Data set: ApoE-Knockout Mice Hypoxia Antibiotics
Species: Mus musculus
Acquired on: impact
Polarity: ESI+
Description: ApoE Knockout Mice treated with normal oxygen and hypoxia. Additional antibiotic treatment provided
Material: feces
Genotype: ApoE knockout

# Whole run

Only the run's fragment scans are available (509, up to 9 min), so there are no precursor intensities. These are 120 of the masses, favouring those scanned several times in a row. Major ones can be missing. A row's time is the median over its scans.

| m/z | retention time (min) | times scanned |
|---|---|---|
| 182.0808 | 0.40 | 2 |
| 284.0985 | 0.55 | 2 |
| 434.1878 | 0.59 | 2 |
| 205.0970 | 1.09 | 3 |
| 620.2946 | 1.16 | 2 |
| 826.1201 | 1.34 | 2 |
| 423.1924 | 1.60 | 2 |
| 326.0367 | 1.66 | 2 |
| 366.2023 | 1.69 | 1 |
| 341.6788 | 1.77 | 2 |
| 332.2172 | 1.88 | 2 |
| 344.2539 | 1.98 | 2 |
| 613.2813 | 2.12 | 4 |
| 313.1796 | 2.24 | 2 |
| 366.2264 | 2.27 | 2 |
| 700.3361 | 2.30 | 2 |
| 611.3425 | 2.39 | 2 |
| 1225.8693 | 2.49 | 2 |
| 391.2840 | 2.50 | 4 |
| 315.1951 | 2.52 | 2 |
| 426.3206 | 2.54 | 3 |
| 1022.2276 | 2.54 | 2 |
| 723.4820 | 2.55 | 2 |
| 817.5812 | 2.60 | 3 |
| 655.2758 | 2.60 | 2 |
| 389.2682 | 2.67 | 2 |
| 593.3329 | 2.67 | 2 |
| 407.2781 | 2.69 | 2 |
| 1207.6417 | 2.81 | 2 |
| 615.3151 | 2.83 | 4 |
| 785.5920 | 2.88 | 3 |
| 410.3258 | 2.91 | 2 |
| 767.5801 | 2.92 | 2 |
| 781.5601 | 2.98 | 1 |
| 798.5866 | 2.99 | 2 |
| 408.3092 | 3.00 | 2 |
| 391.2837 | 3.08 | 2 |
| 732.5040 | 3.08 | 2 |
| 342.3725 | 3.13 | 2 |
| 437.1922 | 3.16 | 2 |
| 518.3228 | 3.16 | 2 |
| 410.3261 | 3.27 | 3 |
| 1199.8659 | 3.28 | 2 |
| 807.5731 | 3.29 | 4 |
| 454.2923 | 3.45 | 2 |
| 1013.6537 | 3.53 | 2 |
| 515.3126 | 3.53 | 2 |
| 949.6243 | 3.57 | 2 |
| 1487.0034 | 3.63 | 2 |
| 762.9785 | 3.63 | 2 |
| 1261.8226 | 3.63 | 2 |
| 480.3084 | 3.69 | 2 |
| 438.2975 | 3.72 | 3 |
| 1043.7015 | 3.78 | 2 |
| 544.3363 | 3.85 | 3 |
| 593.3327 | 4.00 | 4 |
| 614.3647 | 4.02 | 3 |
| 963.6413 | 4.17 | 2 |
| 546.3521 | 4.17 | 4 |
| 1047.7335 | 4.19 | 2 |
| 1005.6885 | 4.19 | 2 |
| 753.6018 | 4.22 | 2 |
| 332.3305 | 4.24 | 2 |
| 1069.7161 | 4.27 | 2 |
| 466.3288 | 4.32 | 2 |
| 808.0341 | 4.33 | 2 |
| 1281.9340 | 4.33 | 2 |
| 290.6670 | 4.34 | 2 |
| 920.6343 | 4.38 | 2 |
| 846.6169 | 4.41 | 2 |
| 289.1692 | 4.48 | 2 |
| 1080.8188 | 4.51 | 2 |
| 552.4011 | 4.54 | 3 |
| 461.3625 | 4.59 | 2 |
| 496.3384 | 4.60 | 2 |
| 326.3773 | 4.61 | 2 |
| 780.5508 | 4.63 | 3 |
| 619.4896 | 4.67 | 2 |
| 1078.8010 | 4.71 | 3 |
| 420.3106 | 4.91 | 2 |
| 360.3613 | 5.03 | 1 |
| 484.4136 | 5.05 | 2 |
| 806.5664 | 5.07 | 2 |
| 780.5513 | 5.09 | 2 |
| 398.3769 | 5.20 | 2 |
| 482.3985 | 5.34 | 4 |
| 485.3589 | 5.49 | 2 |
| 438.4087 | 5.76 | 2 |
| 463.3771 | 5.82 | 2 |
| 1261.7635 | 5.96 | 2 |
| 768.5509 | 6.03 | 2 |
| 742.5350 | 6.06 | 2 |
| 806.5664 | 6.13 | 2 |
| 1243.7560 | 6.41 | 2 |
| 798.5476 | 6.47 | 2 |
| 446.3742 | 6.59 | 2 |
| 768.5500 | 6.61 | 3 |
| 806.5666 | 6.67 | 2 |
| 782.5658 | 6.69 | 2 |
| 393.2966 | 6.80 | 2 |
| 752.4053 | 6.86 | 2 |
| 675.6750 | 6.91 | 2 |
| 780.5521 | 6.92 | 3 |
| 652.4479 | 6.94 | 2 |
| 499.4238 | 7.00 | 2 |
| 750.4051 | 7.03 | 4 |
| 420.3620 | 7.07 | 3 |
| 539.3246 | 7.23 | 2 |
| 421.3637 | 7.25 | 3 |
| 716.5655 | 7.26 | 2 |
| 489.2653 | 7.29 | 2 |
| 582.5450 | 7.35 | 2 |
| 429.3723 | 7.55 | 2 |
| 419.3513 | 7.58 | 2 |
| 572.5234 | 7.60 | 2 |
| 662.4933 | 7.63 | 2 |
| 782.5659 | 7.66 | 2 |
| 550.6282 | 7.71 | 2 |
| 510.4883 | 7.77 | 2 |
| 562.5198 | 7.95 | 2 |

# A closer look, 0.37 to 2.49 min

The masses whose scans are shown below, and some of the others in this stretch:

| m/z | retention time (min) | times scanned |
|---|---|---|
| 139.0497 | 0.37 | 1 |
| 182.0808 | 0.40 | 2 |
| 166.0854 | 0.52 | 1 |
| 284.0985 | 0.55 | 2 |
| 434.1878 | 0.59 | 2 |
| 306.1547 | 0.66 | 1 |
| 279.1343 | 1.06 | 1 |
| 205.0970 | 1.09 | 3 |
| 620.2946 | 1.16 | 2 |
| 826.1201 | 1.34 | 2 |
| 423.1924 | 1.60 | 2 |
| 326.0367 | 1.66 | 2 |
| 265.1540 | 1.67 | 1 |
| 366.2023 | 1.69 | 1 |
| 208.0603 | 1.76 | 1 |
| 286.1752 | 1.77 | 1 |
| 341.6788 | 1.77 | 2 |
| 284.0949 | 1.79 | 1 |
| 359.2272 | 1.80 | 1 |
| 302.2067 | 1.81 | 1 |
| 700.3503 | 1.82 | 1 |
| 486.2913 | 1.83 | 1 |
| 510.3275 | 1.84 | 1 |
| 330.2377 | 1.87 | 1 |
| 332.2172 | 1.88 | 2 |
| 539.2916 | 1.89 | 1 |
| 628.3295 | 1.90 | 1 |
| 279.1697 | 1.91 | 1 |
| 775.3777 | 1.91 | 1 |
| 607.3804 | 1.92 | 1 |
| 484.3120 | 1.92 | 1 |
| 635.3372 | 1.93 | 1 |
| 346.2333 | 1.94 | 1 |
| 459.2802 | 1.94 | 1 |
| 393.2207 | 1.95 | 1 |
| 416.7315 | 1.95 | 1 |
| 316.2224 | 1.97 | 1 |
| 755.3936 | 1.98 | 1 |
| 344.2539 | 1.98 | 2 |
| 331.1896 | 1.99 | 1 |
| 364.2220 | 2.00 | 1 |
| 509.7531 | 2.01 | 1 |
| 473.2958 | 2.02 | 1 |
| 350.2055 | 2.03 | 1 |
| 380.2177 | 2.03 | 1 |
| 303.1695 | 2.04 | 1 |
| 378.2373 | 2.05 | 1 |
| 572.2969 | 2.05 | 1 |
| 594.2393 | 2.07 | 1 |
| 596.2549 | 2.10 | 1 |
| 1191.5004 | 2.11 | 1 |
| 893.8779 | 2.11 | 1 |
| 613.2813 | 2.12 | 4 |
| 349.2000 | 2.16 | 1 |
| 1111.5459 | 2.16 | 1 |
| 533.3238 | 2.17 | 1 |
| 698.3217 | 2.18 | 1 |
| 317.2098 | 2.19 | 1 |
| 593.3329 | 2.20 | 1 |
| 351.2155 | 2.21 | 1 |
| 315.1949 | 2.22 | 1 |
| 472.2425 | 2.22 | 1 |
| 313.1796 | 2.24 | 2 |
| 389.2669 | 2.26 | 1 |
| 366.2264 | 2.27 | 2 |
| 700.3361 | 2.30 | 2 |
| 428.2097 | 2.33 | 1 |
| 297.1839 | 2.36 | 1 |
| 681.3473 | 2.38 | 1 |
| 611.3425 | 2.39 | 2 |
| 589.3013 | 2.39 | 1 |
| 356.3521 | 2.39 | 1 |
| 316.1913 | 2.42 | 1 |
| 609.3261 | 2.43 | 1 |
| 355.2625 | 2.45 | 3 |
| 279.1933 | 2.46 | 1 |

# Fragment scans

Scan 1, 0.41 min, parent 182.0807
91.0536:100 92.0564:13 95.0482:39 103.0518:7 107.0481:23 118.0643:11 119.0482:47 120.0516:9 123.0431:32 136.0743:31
C9H11NO3, [M+H]+: Tyrosine or an isomer (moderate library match). NC(Cc1ccc(O)cc1)C(=O)O.
Peak formulas, by exact mass: 91.0536 C7H7+ (loss of C2H5NO3) | 95.0482 C6H7O+ (loss of C3H5NO2) | 107.0481 C7H7O+ (loss of C2H5NO2) | 119.0482 C8H7O+ (loss of CH5NO2) | 123.0431 C7H7O2+ (loss of C2H5NO) | 136.0743 C8H10NO+ (loss of CH2O2)

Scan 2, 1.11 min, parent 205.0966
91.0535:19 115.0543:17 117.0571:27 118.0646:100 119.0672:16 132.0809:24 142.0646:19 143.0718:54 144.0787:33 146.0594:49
[M+H]+, C11H12N2O2, NC(Cc1c[nH]c2ccccc12)C(=O)O, Tryptophan [level 2].
Peak formulas, by exact mass: 91.0535 C7H7+ | 115.0543 C9H7+ (loss of C2H6N2O2) | 117.0571 C8H7N+• | 118.0646 C8H8N+ (loss of C3H5NO2) | 132.0809 C9H10N+ (loss of C2H3NO2) | 142.0646 C10H8N+ (loss of CH5NO2) | 143.0718 C10H9N+• | 146.0594 C9H8NO+ (loss of C2H5NO)

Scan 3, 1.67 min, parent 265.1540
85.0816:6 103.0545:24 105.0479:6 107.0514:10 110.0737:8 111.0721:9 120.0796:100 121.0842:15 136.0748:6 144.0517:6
C14H21N2O3+; most likely C14H20N2O3 as [M+H]+. No structure assigned. Likely class: Carboxylic acids and derivatives.
Peak formulas, by exact mass: 103.0545 C8H7+ | 120.0796 C8H10N+ | 136.0748 C8H10NO+

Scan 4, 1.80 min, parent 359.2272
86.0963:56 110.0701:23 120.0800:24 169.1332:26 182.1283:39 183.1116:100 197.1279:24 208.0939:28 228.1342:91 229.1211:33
C16H31N4O5+; most likely C16H30N4O5 as [M+H]+. No structure assigned.
Peak formulas, by exact mass: 86.0963 C5H12N+ | 110.0701 C5H8N3+ | 120.0800 C8H10N+ | 169.1332 C9H17N2O+ | 182.1283 C9H16N3O+ | 183.1116 C9H15N2O2+ | 197.1279 C10H17N2O2+ | 228.1342 C10H18N3O3+
Ranked candidates for C16H30N4O5 [M+H]+: Ile-Gln-Val, CCC(C)C(N)C(=O)NC(CCC(N)=O)C(=O)NC(C(=O)O)C(C)C, p=0.18 | Leu-Gln-Val, CC(C)CC(N)C(=O)NC(CCC(N)=O)C(=O)NC(C(=O)O)C(C)C, p=0.09 | none of these, p=0.73

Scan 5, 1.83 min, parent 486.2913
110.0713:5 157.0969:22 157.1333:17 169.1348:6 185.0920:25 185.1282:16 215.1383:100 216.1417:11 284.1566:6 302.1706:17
C22H40N5O7+; most likely C22H39N5O7 as [M+H]+. No structure assigned. Likely class: Polypeptides.
Peak formulas, by exact mass: 110.0713 C5H8N3+ | 157.0969 C7H13N2O2+ | 157.1333 C8H17N2O+ | 185.0920 C8H13N2O3+ | 185.1282 C9H17N2O2+ | 215.1383 C10H19N2O3+ | 302.1706 C13H24N3O5+
Ranked candidates for C22H39N5O7 [M+H]+: CC(C)CC(N)C(=O)NC(C)C(=O)NC(CO)C(=O)N1CCCC1C(=O)NC(C(=O)O)C(C)C (in silico), p=0.09 | CC(C)CC(NC(=O)C(C)N)C(=O)NC(CO)C(=O)N1CCCC1C(=O)NC(C(=O)O)C(C)C (in silico), p=0.03 | none of these, p=0.88

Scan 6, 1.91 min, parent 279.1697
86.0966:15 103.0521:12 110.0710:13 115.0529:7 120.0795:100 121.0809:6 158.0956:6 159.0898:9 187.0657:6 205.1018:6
C15H23N2O3+; most likely C15H22N2O3 as [M+H]+. No structure assigned. Likely class: Carboxylic acids and derivatives.
Peak formulas, by exact mass: 86.0966 C5H12N+ | 115.0529 C9H7+ | 120.0795 C8H10N+ | 158.0956 C11H12N+

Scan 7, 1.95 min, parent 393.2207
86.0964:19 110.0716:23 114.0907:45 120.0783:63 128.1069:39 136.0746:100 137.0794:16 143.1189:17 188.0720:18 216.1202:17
By mass alone: 128.1069 C7H14NO+, 114.0907 C6H12NO+, 86.0964 C5H12N+. Commonly read as 86.0964 (leucine or isoleucine immonium), though other structures fit.

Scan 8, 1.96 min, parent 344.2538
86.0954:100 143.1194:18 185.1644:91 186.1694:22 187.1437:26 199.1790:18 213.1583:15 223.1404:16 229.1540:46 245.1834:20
Composition C17H34N3O4+; not identified further.
Peak formulas, by exact mass: 86.0954 C5H12N+ | 185.1644 C10H21N2O+ | 187.1437 C9H19N2O2+ | 199.1790 C11H23N2O+ | 213.1583 C11H21N2O2+ | 229.1540 C11H21N2O3+
Ranked candidates for C17H33N3O4 [M+H]+: Leu-Val-Ile, CCC(C)C(NC(=O)C(NC(=O)C(N)CC(C)C)C(C)C)C(=O)O, p=0.15 | Val-Ile-Ile, CCC(C)C(NC(=O)C(NC(=O)C(N)C(C)C)C(C)CC)C(=O)O, p=0.10 | Leu-Val-Leu, CC(C)CC(N)C(=O)NC(C(=O)NC(CC(C)C)C(=O)O)C(C)C, p=0.05 | Val-Ile-Leu, CCC(C)C(NC(=O)C(N)C(C)C)C(=O)NC(CC(C)C)C(=O)O, p=0.04 | Ile-Val-Ile, CCC(C)C(N)C(=O)NC(C(=O)NC(C(=O)O)C(C)CC)C(C)C, p=0.04 | none of these, p=0.62

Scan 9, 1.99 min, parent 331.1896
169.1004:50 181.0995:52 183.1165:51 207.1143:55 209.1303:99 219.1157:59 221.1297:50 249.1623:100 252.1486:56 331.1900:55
Composition C20H27O4+; not identified further.

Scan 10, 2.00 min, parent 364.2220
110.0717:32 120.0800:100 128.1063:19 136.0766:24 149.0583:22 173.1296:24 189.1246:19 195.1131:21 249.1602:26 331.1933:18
By mass alone: 128.1063 C7H14NO+, 120.0800 C8H10N+. Commonly read as 120.0800 (phenylalanine immonium), though other structures fit.

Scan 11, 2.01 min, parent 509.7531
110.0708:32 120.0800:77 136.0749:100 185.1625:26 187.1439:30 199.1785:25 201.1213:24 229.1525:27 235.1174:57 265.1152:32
By mass alone: 136.0749 C8H10NO+, 120.0800 C8H10N+, 110.0708 C5H8N3+. Commonly read as 136.0749 (tyrosine immonium), 120.0800 (phenylalanine immonium), 110.0708 (histidine immonium), though other structures fit.

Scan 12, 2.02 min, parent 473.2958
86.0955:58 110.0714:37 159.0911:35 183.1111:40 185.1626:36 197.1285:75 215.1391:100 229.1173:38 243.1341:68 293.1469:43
Best ion formula, uncertain: C22H41N4O7+.
Peak formulas, by exact mass: 86.0955 C5H12N+ | 110.0714 C5H8N3+ | 159.0911 C10H11N2+ | 183.1111 C9H15N2O2+ | 197.1285 C10H17N2O2+ | 229.1173 C10H17N2O4+

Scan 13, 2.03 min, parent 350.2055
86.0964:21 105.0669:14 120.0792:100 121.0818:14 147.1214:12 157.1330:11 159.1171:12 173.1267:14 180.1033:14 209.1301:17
Composition C18H28N3O4+; not identified further. This scan alone may not settle the call.

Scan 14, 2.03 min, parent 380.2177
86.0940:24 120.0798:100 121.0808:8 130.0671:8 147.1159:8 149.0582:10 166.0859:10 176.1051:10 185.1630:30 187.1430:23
Best ion formula, uncertain: C19H30N3O5+.
Peak formulas, by exact mass: 120.0798 C8H10N+ | 147.1159 C11H15+ | 149.0582 C9H9O2+ | 166.0859 C9H12NO2+ | 185.1630 C10H21N2O+ | 187.1430 C9H19N2O2+
Ranked candidates for C19H29N3O5 [M+H]+: Thr-Leu-Phe, CC(C)CC(NC(=O)C(N)C(C)O)C(=O)NC(Cc1ccccc1)C(=O)O, p=0.09 | Leu-Thr-Phe, CC(C)CC(N)C(=O)NC(C(=O)NC(Cc1ccccc1)C(=O)O)C(C)O, p=0.06 | Leu-Phe-Thr, CC(C)CC(N)C(=O)NC(Cc1ccccc1)C(=O)NC(C(=O)O)C(C)O, p=0.03 | Phe-Thr-Leu, CC(C)CC(NC(=O)C(NC(=O)C(N)Cc1ccccc1)C(C)O)C(=O)O, p=0.03 | none of these, p=0.79

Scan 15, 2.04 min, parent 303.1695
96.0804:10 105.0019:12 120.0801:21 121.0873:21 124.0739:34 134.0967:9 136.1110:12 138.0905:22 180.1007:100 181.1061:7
C17H23N2O3+; most likely C17H22N2O3 as [M+H]+. No structure assigned. This scan alone may not settle the call.
Peak formulas, by exact mass: 96.0804 C6H10N+ | 120.0801 C8H10N+ | 121.0873 C8H11N+• | 134.0967 C9H12N+ | 136.1110 C9H14N+ | 138.0905 C8H12NO+ | 180.1007 C10H14NO2+

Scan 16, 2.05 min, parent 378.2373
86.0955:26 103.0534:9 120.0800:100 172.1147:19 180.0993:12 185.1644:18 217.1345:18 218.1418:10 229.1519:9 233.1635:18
[M+H]+ of C20H31N3O4; a weak lead is Val-Leu-Phe, CC(C)CC(NC(=O)C(N)C(C)C)C(=O)NC(Cc1ccccc1)C(=O)O or something close to it.
Peak formulas, by exact mass: 86.0955 C5H12N+ | 103.0534 C8H7+ | 120.0800 C8H10N+ | 185.1644 C10H21N2O+ | 233.1635 C14H21N2O+

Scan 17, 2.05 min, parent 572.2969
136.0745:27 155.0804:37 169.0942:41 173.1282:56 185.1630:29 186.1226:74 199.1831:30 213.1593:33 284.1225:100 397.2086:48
By mass alone: 173.1282 C8H17N2O2+.

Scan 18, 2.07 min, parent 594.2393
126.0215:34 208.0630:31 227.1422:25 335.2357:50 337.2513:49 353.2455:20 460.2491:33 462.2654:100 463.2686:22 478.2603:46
Best ion formula, uncertain: C26H44NO10S2+. Likely class: Steroids and steroid derivatives.
Peak formulas, by exact mass: 126.0215 C2H8NO3S+ | 208.0630 C7H14NO4S+ | 227.1422 C16H19O+ | 335.2357 C24H31O+ | 337.2513 C24H33O+ | 353.2455 C24H33O2+

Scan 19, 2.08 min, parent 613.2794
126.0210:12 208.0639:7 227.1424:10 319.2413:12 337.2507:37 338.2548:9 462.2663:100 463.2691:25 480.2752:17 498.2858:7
[M+NH4]+ of C26H45NO10S2; a weak lead is 3-Sulfocholyltaurine, CC(CCC(=O)NCCS(=O)(=O)O)C1CCC2C3C(O)CC4CC(OS(=O)(=O)O)CCC4(C)C3CC(O)C12C or something close to it. Likely class: Steroids and steroid derivatives.
Peak formulas, by exact mass: 126.0210 C2H8NO3S+ | 208.0639 C7H14NO4S+ | 227.1424 C16H19O+ | 462.2663 C22H40NO9+
Ranked candidates for C26H45NO10S2 [M+NH4]+: 3-Sulfocholyltaurine, CC(CCC(=O)NCCS(=O)(=O)O)C1CCC2C3C(O)CC4CC(OS(=O)(=O)O)CCC4(C)C3CC(O)C12C, p=0.28 | CC(CCC(=O)NCCS(=O)(=O)O)C1CCC2C3C(OS(=O)(=O)O)CC4CC(O)CCC4(C)C3CC(O)C12C, p=0.14 | CC(CCC(=O)NCCS(=O)(=O)O)C1CCC2C3C(O)CC4CC(O)CCC4(C)C3CC(OS(=O)(=O)O)C12C (in silico), p=0.03 | none of these, p=0.55

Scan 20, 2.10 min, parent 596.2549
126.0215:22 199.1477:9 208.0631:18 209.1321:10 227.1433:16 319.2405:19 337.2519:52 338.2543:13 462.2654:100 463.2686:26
Comes out with scan 19, and together they fit one molecule, C26H45NO10S2, as [M+NH4]+ there and [M+H]+ here. So this ion is probably C26H46NO10S2+.

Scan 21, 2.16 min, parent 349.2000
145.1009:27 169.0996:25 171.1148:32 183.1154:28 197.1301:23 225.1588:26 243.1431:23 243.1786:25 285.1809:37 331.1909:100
C20H29O5+; most likely C20H28O5 as [M+H]+. No structure assigned.

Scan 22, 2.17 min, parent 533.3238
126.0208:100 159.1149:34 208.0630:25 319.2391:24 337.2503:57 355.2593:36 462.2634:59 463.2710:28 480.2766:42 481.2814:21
Tentatively taurohyocholic acid, CC(CCC(=O)NCCS(=O)(=O)O)C1CCC2C3C(O)C(O)C4CC(O)CCC4(C)C3CCC12C (C26H45NO7S, [M+NH4]+).
Peak formulas, by exact mass: 126.0208 C2H8NO3S+ | 208.0630 C7H14NO4S+ | 319.2391 C16H35N2O2S+ | 462.2634 C26H40NO4S+ | 463.2710 C23H43O7S+ (loss of C3H6N2) | 480.2766 C26H42NO5S+ (loss of 2 H2O + NH3)
Ranked candidates for C26H45NO7S [M+NH4]+: taurohyocholic acid, CC(CCC(=O)NCCS(=O)(=O)O)C1CCC2C3C(O)C(O)C4CC(O)CCC4(C)C3CCC12C, p=0.66 | CC(CCC(=O)NCCS(=O)(=O)O)C1CCC2C3(O)CCC4CC(O)CCC4(C)C3CC(O)C12C, p=0.05 | none of these, p=0.29

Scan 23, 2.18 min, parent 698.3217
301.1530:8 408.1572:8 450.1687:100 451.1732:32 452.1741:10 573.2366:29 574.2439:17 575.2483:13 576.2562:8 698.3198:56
C35H48N5O8S+; most likely C35H47N5O8S as [M+H]+. No structure assigned.
Peak formulas, by exact mass: 408.1572 C19H26N3O5S+ | 574.2439 C30H40NO8S+ | 575.2483 C31H35N4O7+ | 698.3198 C35H48N5O8S+ (precursor)
Ranked candidates for C35H47N5O8S [M+H]+: C=CC1=C(C)C(Cc2[nH]c(Cc3[nH]c(CC4NC(=O)C(CC)=C4C)c(C)c3CCC(=O)O)c(CCC(=O)NCCS(=O)(=O)O)c2C)NC1=O (in silico), p=0.15 | none of these, p=0.85

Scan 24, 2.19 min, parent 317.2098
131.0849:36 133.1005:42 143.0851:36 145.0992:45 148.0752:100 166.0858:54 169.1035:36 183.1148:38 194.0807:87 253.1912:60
C20H29O3+; most likely C20H28O3 as [M+H]+. No structure assigned. Much of the strong signal is not assigned to this ion.

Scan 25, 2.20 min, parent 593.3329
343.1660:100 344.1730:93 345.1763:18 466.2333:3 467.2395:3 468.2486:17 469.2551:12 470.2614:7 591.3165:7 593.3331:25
C33H45N4O6+; most likely C33H44N4O6 as [M+H]+. No structure assigned. Likely class: Tetrapyrroles and derivatives.
Peak formulas, by exact mass: 343.1660 C22H21N3O+• | 344.1730 C22H22N3O+ | 470.2614 C26H36N3O5+ | 593.3331 C33H45N4O6+ (precursor)
Ranked candidates for C33H44N4O6 [M+H]+: CCC1=C(C)C(=O)NC1CC1=NC(=Cc2[nH]c(CC3NC(=O)C(CC)C3C)c(C)c2CCC(=O)O)C(CCC(=O)O)=C1C (in silico), p=0.12 | CCC=C(C)C(Cc1[nH]c(C=C2N=C(CC3NC(=O)C(C)=C3CC)C(C)=C2CCC(=O)O)c(CCC(=O)O)c1C)NC=O, p=0.04 | none of these, p=0.84

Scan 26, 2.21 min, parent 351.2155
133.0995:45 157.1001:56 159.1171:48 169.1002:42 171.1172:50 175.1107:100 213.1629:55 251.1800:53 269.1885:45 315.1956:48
C20H31O5+; most likely C20H30O5 as [M+H]+. No structure assigned.

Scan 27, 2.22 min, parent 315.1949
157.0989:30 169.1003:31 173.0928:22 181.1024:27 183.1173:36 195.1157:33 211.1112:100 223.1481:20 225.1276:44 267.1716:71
Appears at about the same time as scan 26, and together they fit one molecule, C20H30O5, as [M+H]+ there and [M+H-2H2O]+ here. So this ion is probably C20H27O3+.

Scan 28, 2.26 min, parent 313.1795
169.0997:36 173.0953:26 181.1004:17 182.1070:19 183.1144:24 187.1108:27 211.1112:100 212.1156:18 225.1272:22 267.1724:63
Level 3: related to the [M+H-H2O]+ ion of 9-hydroxy-1,4a-dimethyl-7-propan-2-yl-2,3,4,9,10,10a-hexahydrophenanthrene-1-carboxylic acid, CC(C)c1ccc2c(c1)C(O)CC1C(C)(C(=O)O)CCCC21C, with +O -H2 (+13.9793 Da). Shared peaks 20, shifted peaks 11. That gives C20H25O3+. The scaffold is a hypothesis.
Peak formulas, by exact mass: 169.0997 C13H13+ | 173.0953 C12H13O+ | 181.1004 C14H13+ | 187.1108 C13H15O+ | 211.1112 C15H15O+ | 225.1272 C16H17O+ (loss of C4H8O2) | 267.1724 C19H23O+ (loss of CH2O2)

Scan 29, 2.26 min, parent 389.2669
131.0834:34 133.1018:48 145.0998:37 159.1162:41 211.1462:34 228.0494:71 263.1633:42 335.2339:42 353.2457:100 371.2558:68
Composition C24H37O4+; not identified further.

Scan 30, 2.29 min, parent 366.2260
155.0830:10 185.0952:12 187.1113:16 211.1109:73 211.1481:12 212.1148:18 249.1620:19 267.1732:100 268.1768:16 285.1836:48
C20H32NO5+; most likely C20H28O5 as [M+NH4]+. No structure assigned.
Peak formulas, by exact mass: 185.0952 C13H13O+ | 187.1113 C13H15O+ | 249.1620 C19H21+ | 267.1732 C19H23O+ | 285.1836 C19H25O2+
Ranked candidates for C20H28O5 [M+NH4]+: CC(CO)c1cc2c(cc1O)C1(C)C(O)CCC(C)(C(=O)O)C1CC2, p=0.08 | CC(O)(CO)c1ccc2c(c1)C(O)CC1C(C)(C(=O)O)CCCC21C (in silico), p=0.04 | none of these, p=0.88

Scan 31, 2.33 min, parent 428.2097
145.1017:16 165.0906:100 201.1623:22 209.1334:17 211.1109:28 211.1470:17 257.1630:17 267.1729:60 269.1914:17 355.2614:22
C21H34NO6S+; most likely C21H33NO6S as [M+H]+. No structure assigned. This scan alone may not settle the call.
Peak formulas, by exact mass: 165.0906 C10H13O2+ | 201.1623 C15H21+ | 211.1109 C15H15O+ | 211.1470 C16H19+ | 267.1729 C19H23O+ | 269.1914 C16H29OS+
Ranked candidates for C21H33NO6S [M+H]+: Cc1c(C)c2c(c(C)c1O)CCC(C)(CCCC(C)C(=O)NCCS(=O)(=O)O)O2 (in silico), p=0.14 | none of these, p=0.86

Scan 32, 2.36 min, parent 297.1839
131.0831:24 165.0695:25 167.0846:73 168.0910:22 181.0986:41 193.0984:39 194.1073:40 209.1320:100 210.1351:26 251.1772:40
Composition C20H25O2+; not identified further. This scan alone may not settle the call.

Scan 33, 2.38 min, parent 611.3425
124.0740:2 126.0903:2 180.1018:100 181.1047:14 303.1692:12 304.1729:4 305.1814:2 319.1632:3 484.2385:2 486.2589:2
Best ion formula, uncertain: C33H47N4O7+.
Peak formulas, by exact mass: 180.1018 C10H14NO2+ | 303.1692 C17H23N2O3+

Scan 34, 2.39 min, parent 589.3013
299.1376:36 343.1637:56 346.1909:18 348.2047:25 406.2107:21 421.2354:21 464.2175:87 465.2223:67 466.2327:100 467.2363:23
C33H41N4O6+; most likely C33H40N4O6 as [M+H]+. No structure assigned.
Peak formulas, by exact mass: 299.1376 C17H19N2O3+ | 343.1637 C19H23N2O4+ | 346.1909 C22H24N3O+ | 348.2047 C22H26N3O+ | 406.2107 C24H28N3O3+ | 465.2223 C26H31N3O5+• | 466.2327 C26H32N3O5+
Ranked candidates for C33H40N4O6 [M+H]+: CC=C1C(=CC2=NC(=Cc3[nH]c(CC4NC(=O)C(CC)=C4C)c(C)c3CCC(=O)O)C(CCC(=O)O)=C2C)NC(=O)C1C (in silico), p=0.13 | none of these, p=0.87

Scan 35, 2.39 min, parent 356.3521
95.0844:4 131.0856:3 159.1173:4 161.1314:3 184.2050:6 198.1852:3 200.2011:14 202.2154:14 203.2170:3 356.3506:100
Best ion formula, uncertain: C22H46NO2+.

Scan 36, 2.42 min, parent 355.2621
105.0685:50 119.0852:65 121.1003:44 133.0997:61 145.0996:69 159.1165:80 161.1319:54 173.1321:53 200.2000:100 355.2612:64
C24H35O2+; most likely C24H38O4 as [M+H-2H2O]+. No structure assigned. This scan alone may not settle the call.
Peak formulas, by exact mass: 105.0685 C8H9+ | 119.0852 C9H11+ | 121.1003 C9H13+ | 133.0997 C10H13+ | 145.0996 C11H13+ | 159.1165 C12H15+ | 161.1319 C12H17+ | 173.1321 C13H17+ | 355.2612 C24H35O2+ (precursor)
Ranked candidates for C24H38O4 [M+H-2H2O]+: 12-Ketolithocholic acid, CC(CCC(=O)O)C1CCC2C3CCC4CC(O)CCC4(C)C3CC(=O)C12C, p=0.13 | 7-Ketoisodeoxycholic acid, CC(CCC(=O)O)C1CCC2C3C(=O)CC4CCCCC4(C)C3CC(O)C12C, p=0.09 | 3a,7k-chenodeoxy-cholic-acid, CC(CCC(=O)O)C1CCC2C3C(=O)CC4CC(O)CCC4(C)C3CCC12C, p=0.04 | none of these, p=0.74

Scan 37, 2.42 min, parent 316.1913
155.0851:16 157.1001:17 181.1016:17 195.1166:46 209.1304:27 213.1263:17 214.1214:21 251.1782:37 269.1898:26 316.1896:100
By mass alone: 157.1001 C12H13+, 155.0851 C12H11+.

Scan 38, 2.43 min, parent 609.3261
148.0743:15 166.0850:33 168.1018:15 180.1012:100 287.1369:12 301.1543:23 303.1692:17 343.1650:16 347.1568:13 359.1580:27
Best ion formula, uncertain: C33H45N4O7+.
Peak formulas, by exact mass: 148.0743 C9H10NO+ | 166.0850 C9H12NO2+ | 168.1018 C9H14NO2+ | 180.1012 C10H14NO2+ | 287.1369 C16H19N2O3+ | 301.1543 C17H21N2O3+ | 303.1692 C17H23N2O3+ | 343.1650 C19H23N2O4+ | 359.1580 C19H23N2O5+
Ranked candidates for C33H44N4O7 [M+H]+: CCC1=C(C)C(Cc2[nH]c(Cc3[nH]c(CC4NC(=O)C(C)=C4CCO)c(C)c3CCC(=O)O)c(CCC(=O)O)c2C)NC1=O, p=0.14 | none of these, p=0.86

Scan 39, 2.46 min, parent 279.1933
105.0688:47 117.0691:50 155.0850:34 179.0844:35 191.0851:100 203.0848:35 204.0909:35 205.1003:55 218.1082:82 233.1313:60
By mass alone: 117.0691 C9H9+, 105.0688 C8H9+.

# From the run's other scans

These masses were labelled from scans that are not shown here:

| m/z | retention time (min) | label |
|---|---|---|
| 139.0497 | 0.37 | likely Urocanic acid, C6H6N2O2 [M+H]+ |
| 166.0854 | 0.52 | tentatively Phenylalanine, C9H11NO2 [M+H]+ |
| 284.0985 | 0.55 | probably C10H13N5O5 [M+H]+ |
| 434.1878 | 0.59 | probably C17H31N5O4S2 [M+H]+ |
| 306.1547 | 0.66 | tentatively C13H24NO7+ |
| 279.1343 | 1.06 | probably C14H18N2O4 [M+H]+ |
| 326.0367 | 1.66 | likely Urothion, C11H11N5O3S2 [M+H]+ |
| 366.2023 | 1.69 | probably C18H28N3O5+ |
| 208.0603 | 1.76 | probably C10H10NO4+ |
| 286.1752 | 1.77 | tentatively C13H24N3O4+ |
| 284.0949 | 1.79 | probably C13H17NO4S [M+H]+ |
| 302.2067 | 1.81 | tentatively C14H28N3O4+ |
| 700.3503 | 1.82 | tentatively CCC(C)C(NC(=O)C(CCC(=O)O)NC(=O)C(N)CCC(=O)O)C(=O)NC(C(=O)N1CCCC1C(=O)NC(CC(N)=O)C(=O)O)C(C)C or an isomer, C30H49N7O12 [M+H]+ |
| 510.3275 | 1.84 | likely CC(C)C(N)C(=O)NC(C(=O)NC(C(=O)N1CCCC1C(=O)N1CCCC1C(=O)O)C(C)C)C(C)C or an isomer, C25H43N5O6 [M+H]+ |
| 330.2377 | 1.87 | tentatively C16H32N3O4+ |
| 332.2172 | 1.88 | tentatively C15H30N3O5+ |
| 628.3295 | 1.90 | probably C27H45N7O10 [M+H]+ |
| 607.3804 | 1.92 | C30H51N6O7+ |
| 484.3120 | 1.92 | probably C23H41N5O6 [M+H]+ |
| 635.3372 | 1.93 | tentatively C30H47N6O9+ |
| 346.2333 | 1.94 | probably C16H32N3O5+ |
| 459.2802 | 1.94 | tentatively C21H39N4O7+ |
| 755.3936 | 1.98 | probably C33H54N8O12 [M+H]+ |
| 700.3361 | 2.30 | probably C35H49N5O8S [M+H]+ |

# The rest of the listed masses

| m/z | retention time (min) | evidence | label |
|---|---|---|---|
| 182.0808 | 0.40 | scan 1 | tentatively Tyrosine or an isomer, C9H11NO3 [M+H]+ |
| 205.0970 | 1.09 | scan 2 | putatively Tryptophan, C11H12N2O2 [M+H]+ |
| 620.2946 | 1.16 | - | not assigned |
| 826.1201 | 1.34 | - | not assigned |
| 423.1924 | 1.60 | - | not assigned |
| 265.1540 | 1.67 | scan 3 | probably C14H20N2O3 [M+H]+ |
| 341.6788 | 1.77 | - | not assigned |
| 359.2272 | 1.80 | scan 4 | probably C16H30N4O5 [M+H]+ |
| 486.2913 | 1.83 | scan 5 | probably C22H39N5O7 [M+H]+ |
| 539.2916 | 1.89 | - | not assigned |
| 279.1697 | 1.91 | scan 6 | probably C15H22N2O3 [M+H]+ |
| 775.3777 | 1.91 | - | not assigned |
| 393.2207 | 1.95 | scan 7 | not assigned |
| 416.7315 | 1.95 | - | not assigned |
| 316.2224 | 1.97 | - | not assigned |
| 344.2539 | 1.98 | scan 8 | C17H34N3O4+ |
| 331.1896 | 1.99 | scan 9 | probably C20H27O4+ |
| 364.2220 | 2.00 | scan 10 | not assigned |
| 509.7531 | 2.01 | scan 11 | not assigned |
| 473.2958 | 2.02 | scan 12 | tentatively C22H41N4O7+ |
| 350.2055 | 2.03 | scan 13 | probably C18H28N3O4+ |
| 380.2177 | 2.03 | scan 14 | tentatively C19H30N3O5+ |
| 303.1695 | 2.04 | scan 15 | probably C17H22N2O3 [M+H]+ |
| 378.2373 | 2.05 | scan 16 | tentatively Val-Leu-Phe or an isomer, C20H31N3O4 [M+H]+ |
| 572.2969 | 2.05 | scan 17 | not assigned |
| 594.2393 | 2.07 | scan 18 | tentatively C26H44NO10S2+ |
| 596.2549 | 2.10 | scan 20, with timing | probably [M+H]+ of the molecule that gives 613.2813 (tentatively 3-Sulfocholyltaurine or an isomer) |
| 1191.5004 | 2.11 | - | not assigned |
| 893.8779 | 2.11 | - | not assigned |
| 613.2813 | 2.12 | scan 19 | tentatively 3-Sulfocholyltaurine or an isomer, C26H45NO10S2 [M+NH4]+ |
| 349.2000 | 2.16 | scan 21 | probably C20H28O5 [M+H]+ |
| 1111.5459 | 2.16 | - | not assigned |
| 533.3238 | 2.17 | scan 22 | tentatively taurohyocholic acid, C26H45NO7S [M+NH4]+ |
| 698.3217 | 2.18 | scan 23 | probably C35H47N5O8S [M+H]+ |
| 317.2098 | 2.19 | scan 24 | probably C20H28O3 [M+H]+ (the spectrum may be mixed) |
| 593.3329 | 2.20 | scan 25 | probably C33H44N4O6 [M+H]+ |
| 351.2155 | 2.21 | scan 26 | probably C20H30O5 [M+H]+ |
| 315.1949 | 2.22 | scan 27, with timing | probably [M+H-2H2O]+ of the molecule that gives 351.2155 (C20H30O5) |
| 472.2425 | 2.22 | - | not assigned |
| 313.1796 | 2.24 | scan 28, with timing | probably [M+H-2H2O]+ of the molecule that gives 366.2264 (C20H28O5) |
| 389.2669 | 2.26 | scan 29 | probably C24H37O4+ |
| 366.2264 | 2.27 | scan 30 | probably C20H28O5 [M+NH4]+ |
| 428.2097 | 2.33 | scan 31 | probably C21H33NO6S [M+H]+ |
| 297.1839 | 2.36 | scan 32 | probably C20H25O2+ |
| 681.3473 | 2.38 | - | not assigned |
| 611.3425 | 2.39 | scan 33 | tentatively C33H47N4O7+ |
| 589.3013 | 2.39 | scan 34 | probably C33H40N4O6 [M+H]+ |
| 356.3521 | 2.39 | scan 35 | tentatively C22H46NO2+ |
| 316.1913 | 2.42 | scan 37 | not assigned |
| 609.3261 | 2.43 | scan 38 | tentatively C33H45N4O7+ |
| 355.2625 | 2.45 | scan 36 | probably C24H38O4 [M+H-2H2O]+ |
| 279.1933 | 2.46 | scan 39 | not assigned |

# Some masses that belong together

- At 2.12 min, 2 masses probably come from one molecule, tentatively 3-Sulfocholyltaurine or an isomer (C26H45NO10S2): 613.2813 [M+NH4]+ and 596.2549 [M+H]+.
- At 2.21 min, 2 masses probably come from one molecule, C20H30O5: 351.2155 [M+H]+ and 315.1949 [M+H-2H2O]+.
- At 2.27 min, 2 masses probably come from one molecule, C20H28O5: 366.2264 [M+NH4]+ and 313.1796 [M+H-2H2O]+.